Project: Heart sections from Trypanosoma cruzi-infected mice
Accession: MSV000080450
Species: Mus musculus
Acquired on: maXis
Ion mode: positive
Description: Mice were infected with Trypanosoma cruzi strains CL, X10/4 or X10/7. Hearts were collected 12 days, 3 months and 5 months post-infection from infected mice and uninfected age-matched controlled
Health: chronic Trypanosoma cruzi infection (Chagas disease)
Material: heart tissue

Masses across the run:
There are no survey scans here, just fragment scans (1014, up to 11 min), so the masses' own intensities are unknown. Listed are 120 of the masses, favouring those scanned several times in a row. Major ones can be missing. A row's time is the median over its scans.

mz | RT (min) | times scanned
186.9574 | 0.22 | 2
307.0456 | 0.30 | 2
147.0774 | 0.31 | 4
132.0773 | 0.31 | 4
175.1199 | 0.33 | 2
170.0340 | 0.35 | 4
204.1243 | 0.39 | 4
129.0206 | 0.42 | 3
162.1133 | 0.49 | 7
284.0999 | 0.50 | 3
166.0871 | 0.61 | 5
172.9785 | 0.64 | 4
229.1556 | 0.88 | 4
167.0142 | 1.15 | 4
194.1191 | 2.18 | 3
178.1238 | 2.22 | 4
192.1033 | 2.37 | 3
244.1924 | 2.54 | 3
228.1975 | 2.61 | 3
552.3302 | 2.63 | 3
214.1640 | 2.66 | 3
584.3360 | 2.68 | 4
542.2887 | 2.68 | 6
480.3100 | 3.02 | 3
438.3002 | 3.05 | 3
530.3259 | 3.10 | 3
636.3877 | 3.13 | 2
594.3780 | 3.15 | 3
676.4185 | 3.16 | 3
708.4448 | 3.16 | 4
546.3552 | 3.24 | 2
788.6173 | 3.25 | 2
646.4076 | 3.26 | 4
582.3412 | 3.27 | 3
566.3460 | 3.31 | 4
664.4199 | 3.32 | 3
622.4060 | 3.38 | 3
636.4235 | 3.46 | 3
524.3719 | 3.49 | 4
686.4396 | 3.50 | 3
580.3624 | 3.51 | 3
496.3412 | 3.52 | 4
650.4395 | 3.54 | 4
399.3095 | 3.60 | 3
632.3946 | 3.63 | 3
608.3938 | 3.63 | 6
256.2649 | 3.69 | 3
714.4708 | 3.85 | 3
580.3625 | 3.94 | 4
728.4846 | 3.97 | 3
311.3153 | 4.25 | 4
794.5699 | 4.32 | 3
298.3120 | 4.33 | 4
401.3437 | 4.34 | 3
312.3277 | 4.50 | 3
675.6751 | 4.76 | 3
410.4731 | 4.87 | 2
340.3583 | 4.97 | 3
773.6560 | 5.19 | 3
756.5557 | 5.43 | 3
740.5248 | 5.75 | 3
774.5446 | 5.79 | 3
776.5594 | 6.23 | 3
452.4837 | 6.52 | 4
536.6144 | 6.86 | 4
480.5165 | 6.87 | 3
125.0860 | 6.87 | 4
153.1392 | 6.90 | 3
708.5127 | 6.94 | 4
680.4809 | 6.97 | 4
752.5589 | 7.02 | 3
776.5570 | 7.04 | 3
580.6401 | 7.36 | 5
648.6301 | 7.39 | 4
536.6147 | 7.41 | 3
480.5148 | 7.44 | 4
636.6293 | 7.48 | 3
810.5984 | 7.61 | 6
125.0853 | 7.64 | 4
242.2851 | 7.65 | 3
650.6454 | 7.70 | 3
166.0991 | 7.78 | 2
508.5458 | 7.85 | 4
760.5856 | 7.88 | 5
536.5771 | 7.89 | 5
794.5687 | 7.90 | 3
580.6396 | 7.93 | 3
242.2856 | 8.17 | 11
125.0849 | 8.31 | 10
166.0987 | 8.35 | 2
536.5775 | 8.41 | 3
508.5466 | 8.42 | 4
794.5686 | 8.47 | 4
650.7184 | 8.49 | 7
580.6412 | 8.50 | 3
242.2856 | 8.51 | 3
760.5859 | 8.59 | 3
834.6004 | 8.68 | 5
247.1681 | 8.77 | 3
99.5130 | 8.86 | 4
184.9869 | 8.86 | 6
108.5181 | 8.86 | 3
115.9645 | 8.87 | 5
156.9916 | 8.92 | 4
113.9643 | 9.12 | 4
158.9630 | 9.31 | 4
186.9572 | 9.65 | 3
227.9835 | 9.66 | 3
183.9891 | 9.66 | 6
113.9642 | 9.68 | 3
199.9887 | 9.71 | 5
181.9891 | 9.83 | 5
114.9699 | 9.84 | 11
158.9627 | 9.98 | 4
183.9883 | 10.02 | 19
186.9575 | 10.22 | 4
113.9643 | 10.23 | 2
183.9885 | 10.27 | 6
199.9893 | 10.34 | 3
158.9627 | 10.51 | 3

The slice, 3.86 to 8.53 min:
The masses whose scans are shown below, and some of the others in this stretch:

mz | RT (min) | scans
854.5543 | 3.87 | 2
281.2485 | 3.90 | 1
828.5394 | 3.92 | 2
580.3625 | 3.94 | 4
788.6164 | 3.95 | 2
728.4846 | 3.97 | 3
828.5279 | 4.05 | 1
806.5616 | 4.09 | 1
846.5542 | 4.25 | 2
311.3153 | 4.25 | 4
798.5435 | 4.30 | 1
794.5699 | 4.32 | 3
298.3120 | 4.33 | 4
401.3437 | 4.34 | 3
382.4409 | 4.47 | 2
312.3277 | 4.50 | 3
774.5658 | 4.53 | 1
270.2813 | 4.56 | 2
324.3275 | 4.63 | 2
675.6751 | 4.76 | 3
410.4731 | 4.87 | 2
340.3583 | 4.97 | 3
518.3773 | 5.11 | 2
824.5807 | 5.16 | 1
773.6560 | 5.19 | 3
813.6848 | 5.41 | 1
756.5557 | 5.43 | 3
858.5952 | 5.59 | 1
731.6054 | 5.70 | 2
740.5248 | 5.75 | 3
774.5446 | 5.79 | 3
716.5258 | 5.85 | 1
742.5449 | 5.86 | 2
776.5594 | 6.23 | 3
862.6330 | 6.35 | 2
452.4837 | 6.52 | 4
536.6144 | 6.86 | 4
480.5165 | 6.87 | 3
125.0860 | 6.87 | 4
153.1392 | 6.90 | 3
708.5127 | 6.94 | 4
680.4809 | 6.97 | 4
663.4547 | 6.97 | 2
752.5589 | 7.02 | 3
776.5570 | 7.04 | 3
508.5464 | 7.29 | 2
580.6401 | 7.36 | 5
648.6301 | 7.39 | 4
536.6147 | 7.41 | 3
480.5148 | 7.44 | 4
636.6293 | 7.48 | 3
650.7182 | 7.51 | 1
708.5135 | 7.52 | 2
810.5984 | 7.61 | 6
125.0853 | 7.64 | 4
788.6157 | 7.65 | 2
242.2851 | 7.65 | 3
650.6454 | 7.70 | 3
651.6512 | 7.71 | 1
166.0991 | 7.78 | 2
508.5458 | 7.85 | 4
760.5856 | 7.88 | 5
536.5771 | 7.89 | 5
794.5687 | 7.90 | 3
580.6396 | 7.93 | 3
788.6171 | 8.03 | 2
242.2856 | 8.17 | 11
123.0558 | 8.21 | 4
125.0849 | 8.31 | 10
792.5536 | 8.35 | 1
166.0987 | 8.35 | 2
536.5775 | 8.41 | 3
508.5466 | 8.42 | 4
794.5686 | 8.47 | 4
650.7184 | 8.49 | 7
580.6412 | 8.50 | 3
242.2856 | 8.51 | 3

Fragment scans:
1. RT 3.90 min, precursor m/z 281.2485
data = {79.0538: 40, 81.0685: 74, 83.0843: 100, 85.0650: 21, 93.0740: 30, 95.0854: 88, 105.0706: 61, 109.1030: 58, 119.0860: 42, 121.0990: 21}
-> Composition C18H33O2+; not identified further. Confidence 0.99.
Assigned peaks: m/z 79.0538 C6H7+ | m/z 81.0685 C6H9+ | m/z 83.0843 C6H11+ | m/z 85.0650 C5H9O+ | m/z 95.0854 C7H11+ | m/z 105.0706 C8H9+ | m/z 109.1030 C8H13+ | m/z 119.0860 C9H11+

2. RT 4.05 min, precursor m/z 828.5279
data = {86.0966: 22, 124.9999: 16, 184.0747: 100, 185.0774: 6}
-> Tentative composition C42H80NNaO11P+. Another ion of the same compound would help confirm this. Confidence 0.79.
Assigned peaks: m/z 86.0966 C5H12N+

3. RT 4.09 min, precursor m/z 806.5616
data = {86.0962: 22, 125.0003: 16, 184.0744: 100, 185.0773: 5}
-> Composition C42H81NO11P+; not identified further. Confidence 0.96. Class: Glycerophospholipids.
Assigned peaks: m/z 86.0962 C5H12N+

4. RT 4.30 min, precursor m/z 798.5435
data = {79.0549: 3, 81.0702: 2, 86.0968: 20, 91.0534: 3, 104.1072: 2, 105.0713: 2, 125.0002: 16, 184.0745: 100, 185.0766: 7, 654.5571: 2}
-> Composition C45H78NNaO7P+; not identified further. Another ion of the same compound would help confirm this. Confidence 0.90.
Assigned peaks: m/z 86.0968 C5H12N+

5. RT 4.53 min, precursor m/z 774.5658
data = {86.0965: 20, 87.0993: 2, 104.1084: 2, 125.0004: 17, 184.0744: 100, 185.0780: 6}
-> Composition C42H81NO9P+; not identified further. Confidence 0.95. Class: Glycerophospholipids.
Assigned peaks: m/z 86.0965 C5H12N+

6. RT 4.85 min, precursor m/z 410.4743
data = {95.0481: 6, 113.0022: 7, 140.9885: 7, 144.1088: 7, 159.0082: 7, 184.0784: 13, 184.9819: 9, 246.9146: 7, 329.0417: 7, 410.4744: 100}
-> Tentative composition C28H60N+. A better scan would help confirm this.

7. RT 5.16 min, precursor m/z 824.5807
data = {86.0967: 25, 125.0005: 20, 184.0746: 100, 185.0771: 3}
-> Lipid PC 38:5;O (C46H82NO9P, [M+H]+); chains and positions are not fixed. Confidence 0.94.
Assigned peaks: m/z 86.0967 C5H12N+

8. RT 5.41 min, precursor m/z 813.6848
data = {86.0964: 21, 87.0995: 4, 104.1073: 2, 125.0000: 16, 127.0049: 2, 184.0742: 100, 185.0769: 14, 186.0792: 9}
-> sphingomyelin; SM 42:2;O2; C47H93N2O6P; [M+H]+. Only the total of carbons and double bonds is known.
Assigned peaks: m/z 86.0964 C5H12N+

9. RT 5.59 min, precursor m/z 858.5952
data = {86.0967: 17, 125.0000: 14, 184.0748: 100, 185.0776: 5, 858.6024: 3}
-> Likely formula C50H84NO8P ([M+H]+, ion C50H85NO8P+). Confidence 0.99.
Assigned peaks: m/z 86.0967 C5H12N+ | m/z 858.6024 C50H85NO8P+ (precursor)

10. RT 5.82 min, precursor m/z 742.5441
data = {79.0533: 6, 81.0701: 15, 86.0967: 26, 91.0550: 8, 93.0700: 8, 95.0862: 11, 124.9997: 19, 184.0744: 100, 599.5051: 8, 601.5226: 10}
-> Composition C41H77NO8P+; not identified further. A better scan would help confirm this. Confidence 0.92.
Assigned peaks: m/z 79.0533 C6H7+ | m/z 81.0701 C6H9+ | m/z 86.0967 C5H12N+ | m/z 91.0550 C7H7+ | m/z 93.0700 C7H9+ | m/z 95.0862 C7H11+ | m/z 599.5051 C39H67O4+ | m/z 601.5226 C39H69O4+

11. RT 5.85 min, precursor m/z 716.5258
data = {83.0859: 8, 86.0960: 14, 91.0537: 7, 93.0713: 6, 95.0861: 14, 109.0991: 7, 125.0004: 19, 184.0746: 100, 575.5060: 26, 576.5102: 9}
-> Composition C39H75NO8P+; not identified further. Confidence 0.99. Class: Glycerophospholipids.
Assigned peaks: m/z 83.0859 C6H11+ | m/z 86.0960 C5H12N+ | m/z 91.0537 C7H7+ | m/z 93.0713 C7H9+ | m/z 95.0861 C7H11+ | m/z 575.5060 C37H67O4+

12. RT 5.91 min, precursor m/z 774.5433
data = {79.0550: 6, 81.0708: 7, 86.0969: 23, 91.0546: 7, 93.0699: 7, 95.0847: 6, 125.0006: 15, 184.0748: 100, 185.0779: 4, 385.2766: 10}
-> Composition C45H77NO7P+; not identified further. Confidence 0.98. Class: Glycerophospholipids.
Assigned peaks: m/z 79.0550 C6H7+ | m/z 81.0708 C6H9+ | m/z 86.0969 C5H12N+ | m/z 91.0546 C7H7+ | m/z 93.0699 C7H9+ | m/z 95.0847 C7H11+

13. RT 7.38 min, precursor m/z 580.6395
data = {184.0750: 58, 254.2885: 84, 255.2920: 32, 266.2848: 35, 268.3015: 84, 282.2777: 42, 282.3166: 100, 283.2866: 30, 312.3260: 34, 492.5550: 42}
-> Unknown.

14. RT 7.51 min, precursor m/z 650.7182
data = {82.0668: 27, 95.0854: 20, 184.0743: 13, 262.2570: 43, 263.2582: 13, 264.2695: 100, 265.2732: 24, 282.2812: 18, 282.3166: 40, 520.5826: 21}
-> Tentative composition C44H92NO+.

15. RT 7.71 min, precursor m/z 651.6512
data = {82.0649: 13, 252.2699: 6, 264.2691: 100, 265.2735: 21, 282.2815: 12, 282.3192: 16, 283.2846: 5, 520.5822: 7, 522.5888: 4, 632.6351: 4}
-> Probably Cer 42:1;O2, C42H83NO3, as [M+H]+. What was isolated is the M+1 isotope of that ion. Confidence 0.76.

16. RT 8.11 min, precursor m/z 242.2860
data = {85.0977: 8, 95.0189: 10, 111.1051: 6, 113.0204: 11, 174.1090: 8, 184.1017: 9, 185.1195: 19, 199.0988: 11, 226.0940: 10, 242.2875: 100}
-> Tentative composition C16H36N+. A better scan would help confirm this.

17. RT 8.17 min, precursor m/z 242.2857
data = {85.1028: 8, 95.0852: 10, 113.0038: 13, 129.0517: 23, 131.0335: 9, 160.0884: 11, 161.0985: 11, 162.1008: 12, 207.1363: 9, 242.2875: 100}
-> Composition C16H36N+; not identified further. A better scan would help confirm this.

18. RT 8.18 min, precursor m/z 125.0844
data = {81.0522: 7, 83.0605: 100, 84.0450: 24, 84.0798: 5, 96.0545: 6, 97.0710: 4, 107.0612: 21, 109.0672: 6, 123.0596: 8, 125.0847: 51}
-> Low-mass fragments fit 84.0798 C5H10N+, 84.0450 C4H6NO+. Often a marker: 84.0450 (glutamate or glutamine fragment); isomers are possible.

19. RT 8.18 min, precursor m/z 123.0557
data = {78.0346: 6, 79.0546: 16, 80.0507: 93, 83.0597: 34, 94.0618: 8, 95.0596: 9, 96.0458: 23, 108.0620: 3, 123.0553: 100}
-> Likely Nicotinamide, NC(=O)c1cccnc1 (C6H6N2O, [M+H]+). Confidence 0.89.
Possible structures for C6H6N2O [M+H]+ (probability): 0.89 Nicotinamide, NC(=O)c1cccnc1 | 0.11 other
Assigned peaks: m/z 78.0346 C5H4N+ (CH3NO lost) | m/z 80.0507 C5H6N+ (HNCO lost) | m/z 95.0596 C5H7N2+ (CO lost) | m/z 96.0458 C5H6NO+ (HCN lost) | m/z 123.0553 C6H7N2O+ (precursor)

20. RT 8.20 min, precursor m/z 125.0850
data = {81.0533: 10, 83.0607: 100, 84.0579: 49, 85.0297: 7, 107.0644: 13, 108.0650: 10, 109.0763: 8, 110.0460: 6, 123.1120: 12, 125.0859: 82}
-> Not annotated.

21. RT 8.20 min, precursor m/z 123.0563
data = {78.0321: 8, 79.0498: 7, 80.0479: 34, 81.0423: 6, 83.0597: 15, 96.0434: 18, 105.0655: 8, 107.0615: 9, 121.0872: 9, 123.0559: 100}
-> Likely Nicotinamide, NC(=O)c1cccnc1 (C6H6N2O, [M+H]+). Confidence 0.84. Class: Pyridines and derivatives.
Possible structures for C6H6N2O [M+H]+ (probability): 0.84 Nicotinamide, NC(=O)c1cccnc1 | 0.06 Isonicotinamide, NC(=O)c1ccncc1 | 0.10 other
Assigned peaks: m/z 80.0479 C5H6N+ (HNCO lost) | m/z 96.0434 C5H6NO+ (HCN lost) | m/z 123.0559 C6H7N2O+ (precursor)

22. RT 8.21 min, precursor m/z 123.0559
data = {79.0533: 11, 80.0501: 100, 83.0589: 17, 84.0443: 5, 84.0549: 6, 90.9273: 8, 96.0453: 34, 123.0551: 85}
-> Likely Nicotinamide, NC(=O)c1cccnc1 (C6H6N2O, [M+H]+). Confidence 0.83.
Possible structures for C6H6N2O [M+H]+ (probability): 0.83 Nicotinamide, NC(=O)c1cccnc1 | 0.17 other
Assigned peaks: m/z 80.0501 C5H6N+ (HNCO lost) | m/z 84.0443 C4H6NO+ (C2HN lost) | m/z 96.0453 C5H6NO+ (HCN lost) | m/z 123.0551 C6H7N2O+ (precursor)

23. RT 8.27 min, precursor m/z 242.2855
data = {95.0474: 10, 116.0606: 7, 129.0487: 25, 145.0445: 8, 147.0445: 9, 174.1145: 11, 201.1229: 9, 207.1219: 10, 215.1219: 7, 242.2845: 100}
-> Tentative composition C16H36N+. A better scan would help confirm this.

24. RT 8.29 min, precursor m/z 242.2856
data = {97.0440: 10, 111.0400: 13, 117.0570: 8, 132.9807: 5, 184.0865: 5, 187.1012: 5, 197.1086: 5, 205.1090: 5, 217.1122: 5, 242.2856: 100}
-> Tentative composition C16H36N+. A better scan would help confirm this.

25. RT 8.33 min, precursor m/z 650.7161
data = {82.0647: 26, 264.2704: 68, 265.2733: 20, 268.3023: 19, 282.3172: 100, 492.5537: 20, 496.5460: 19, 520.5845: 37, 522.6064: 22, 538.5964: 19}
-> Tentative composition C44H92NO+.

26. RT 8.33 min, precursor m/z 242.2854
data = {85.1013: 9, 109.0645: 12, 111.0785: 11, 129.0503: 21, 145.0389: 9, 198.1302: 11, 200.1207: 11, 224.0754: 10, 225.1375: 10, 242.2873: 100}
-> Tentative composition C16H36N+. A better scan would help confirm this.

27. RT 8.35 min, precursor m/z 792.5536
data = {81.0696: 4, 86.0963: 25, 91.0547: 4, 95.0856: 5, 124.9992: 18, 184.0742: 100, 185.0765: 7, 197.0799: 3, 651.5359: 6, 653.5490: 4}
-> Tentative composition C43H80NNaO8P+. Another ion of the same compound would help confirm this. Confidence 0.67.
Assigned peaks: m/z 86.0963 C5H12N+ | m/z 95.0856 C7H11+

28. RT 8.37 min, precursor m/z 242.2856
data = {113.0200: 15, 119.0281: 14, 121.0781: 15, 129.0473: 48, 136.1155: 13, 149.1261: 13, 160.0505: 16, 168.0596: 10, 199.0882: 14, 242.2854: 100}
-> Composition C16H36N+; not identified further. A better scan would help confirm this. Much of the strong signal is not assigned to this ion.

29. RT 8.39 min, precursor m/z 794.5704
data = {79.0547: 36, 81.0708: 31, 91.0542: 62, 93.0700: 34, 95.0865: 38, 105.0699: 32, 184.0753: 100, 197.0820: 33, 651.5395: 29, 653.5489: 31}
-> Tentative composition C45H81NO8P+. Confidence 0.88.
Assigned peaks: m/z 79.0547 C6H7+ | m/z 81.0708 C6H9+ | m/z 91.0542 C7H7+ | m/z 93.0700 C7H9+ | m/z 95.0865 C7H11+ | m/z 105.0699 C8H9+ | m/z 197.0820 C10H13O4+

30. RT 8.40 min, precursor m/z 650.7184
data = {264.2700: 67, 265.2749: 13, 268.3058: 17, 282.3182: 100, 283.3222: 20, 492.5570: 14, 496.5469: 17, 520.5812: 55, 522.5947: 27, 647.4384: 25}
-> Tentative composition C44H92NO+. Confidence 0.61.
Possible structures for C44H91NO [M+H]+ (probability): 0.14 N-(2-ethylhexoxy)-N-octadecyloctadecan-1-amine, CCCCCCCCCCCCCCCCCCN(CCCCCCCCCCCCCCCCCC)OCC(CC)CCCC | 0.86 other
Assigned peaks: m/z 282.3182 C19H40N+ | m/z 492.5570 C34H70N+ | m/z 496.5469 C33H70NO+ | m/z 520.5812 C36H74N+ | m/z 522.5947 C36H76N+

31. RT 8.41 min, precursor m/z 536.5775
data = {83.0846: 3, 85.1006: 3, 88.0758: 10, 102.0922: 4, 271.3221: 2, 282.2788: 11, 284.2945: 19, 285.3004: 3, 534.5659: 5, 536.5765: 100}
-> Likely formula C36H73NO ([M+H]+, ion C36H74NO+). Confidence 0.75.
Possible structures for C36H73NO [M+H]+ (probability): 0.48 N-octadecyloctadecanamide, CCCCCCCCCCCCCCCCCCNC(=O)CCCCCCCCCCCCCCCCC | 0.07 16-methyl-N-(16-methylheptadecyl)heptadecanamide, CC(C)CCCCCCCCCCCCCCCNC(=O)CCCCCCCCCCCCCCC(C)C | 0.45 other
Assigned peaks: m/z 83.0846 C6H11+ | m/z 85.1006 C6H13+ | m/z 88.0758 C4H10NO+ | m/z 102.0922 C5H12NO+ | m/z 282.2788 C18H36NO+ | m/z 284.2945 C18H38NO+ | m/z 536.5765 C36H74NO+ (precursor)

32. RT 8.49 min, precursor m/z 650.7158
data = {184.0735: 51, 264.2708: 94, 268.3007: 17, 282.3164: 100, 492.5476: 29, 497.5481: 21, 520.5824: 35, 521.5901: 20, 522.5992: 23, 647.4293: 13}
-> Unassigned.

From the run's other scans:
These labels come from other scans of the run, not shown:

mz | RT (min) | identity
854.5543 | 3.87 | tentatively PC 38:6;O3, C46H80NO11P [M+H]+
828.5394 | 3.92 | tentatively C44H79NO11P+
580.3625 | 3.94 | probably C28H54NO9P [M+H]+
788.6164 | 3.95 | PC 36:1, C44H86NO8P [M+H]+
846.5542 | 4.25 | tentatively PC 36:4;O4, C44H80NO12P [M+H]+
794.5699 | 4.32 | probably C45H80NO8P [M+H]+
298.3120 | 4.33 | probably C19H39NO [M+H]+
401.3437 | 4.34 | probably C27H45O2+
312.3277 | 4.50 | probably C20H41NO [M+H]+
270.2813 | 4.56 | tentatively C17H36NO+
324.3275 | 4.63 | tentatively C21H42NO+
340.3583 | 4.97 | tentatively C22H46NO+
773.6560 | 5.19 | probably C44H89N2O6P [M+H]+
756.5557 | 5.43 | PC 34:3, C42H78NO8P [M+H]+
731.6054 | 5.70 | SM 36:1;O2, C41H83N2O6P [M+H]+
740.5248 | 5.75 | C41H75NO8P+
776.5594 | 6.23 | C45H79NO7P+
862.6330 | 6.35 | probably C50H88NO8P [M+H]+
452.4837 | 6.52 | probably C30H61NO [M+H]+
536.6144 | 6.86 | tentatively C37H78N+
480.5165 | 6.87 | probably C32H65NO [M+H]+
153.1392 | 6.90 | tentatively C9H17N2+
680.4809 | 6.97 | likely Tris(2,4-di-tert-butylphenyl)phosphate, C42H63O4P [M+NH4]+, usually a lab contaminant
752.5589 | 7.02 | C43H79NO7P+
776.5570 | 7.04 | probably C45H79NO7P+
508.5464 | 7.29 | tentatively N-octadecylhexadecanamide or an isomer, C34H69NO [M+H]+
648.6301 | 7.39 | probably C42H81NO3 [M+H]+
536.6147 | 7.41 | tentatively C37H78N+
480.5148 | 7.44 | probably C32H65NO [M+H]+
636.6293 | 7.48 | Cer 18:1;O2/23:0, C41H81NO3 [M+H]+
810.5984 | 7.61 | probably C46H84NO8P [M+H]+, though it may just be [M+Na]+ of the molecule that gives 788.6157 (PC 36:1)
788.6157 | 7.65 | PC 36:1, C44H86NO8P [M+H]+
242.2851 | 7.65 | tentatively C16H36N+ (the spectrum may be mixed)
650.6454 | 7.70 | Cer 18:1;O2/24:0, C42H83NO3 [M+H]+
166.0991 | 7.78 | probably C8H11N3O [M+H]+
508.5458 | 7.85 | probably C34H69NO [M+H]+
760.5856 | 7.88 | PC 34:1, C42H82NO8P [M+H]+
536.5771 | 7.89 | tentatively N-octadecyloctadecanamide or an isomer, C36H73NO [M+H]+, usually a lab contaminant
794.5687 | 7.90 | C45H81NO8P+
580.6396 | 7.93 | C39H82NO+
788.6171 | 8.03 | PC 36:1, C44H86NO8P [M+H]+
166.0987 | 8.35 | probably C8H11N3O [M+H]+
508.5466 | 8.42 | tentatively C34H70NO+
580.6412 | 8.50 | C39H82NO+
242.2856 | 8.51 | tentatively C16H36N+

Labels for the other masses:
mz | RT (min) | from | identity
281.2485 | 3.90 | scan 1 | C18H33O2+
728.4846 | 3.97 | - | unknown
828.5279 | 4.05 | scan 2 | tentatively C42H80NNaO11P+
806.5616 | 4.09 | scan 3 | C42H81NO11P+
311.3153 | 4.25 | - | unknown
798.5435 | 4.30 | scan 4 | probably C45H78NNaO7P+
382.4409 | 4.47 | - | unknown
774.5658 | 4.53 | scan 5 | C42H81NO9P+
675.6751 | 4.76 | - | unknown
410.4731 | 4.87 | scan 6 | tentatively C28H60N+
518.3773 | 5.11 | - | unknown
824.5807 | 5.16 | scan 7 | PC 38:5;O, C46H82NO9P [M+H]+
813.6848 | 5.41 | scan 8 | SM 42:2;O2, C47H93N2O6P [M+H]+
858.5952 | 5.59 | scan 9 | probably C50H84NO8P [M+H]+
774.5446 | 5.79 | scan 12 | C45H77NO7P+
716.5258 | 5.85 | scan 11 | C39H75NO8P+
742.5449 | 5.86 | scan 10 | probably C41H77NO8P+
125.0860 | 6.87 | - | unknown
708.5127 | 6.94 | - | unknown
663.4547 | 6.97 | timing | probably [M+H]+ of the molecule that gives 680.4809 (likely Tris(2,4-di-tert-butylphenyl)phosphate), usually a lab contaminant
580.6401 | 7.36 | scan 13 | unknown
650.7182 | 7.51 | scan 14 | tentatively C44H92NO+
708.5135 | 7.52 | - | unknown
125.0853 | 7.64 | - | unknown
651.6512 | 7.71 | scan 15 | perhaps an isotope peak of C42H84NO3+
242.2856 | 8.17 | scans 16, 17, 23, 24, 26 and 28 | tentatively C16H36N+
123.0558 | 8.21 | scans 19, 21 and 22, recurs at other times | likely Nicotinamide, C6H6N2O [M+H]+ (perhaps background, or a peak's tail)
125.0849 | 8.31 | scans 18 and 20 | unknown
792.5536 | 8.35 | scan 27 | tentatively C43H80NNaO8P+
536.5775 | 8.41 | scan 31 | probably C36H73NO [M+H]+
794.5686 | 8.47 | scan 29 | tentatively C45H81NO8P+
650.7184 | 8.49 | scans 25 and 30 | tentatively C44H92NO+

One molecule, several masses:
- At 6.97 min, 2 masses probably come from one molecule, likely Tris(2,4-di-tert-butylphenyl)phosphate (C42H63O4P), usually a lab contaminant: 680.4809 [M+NH4]+ and 663.4547 [M+H]+.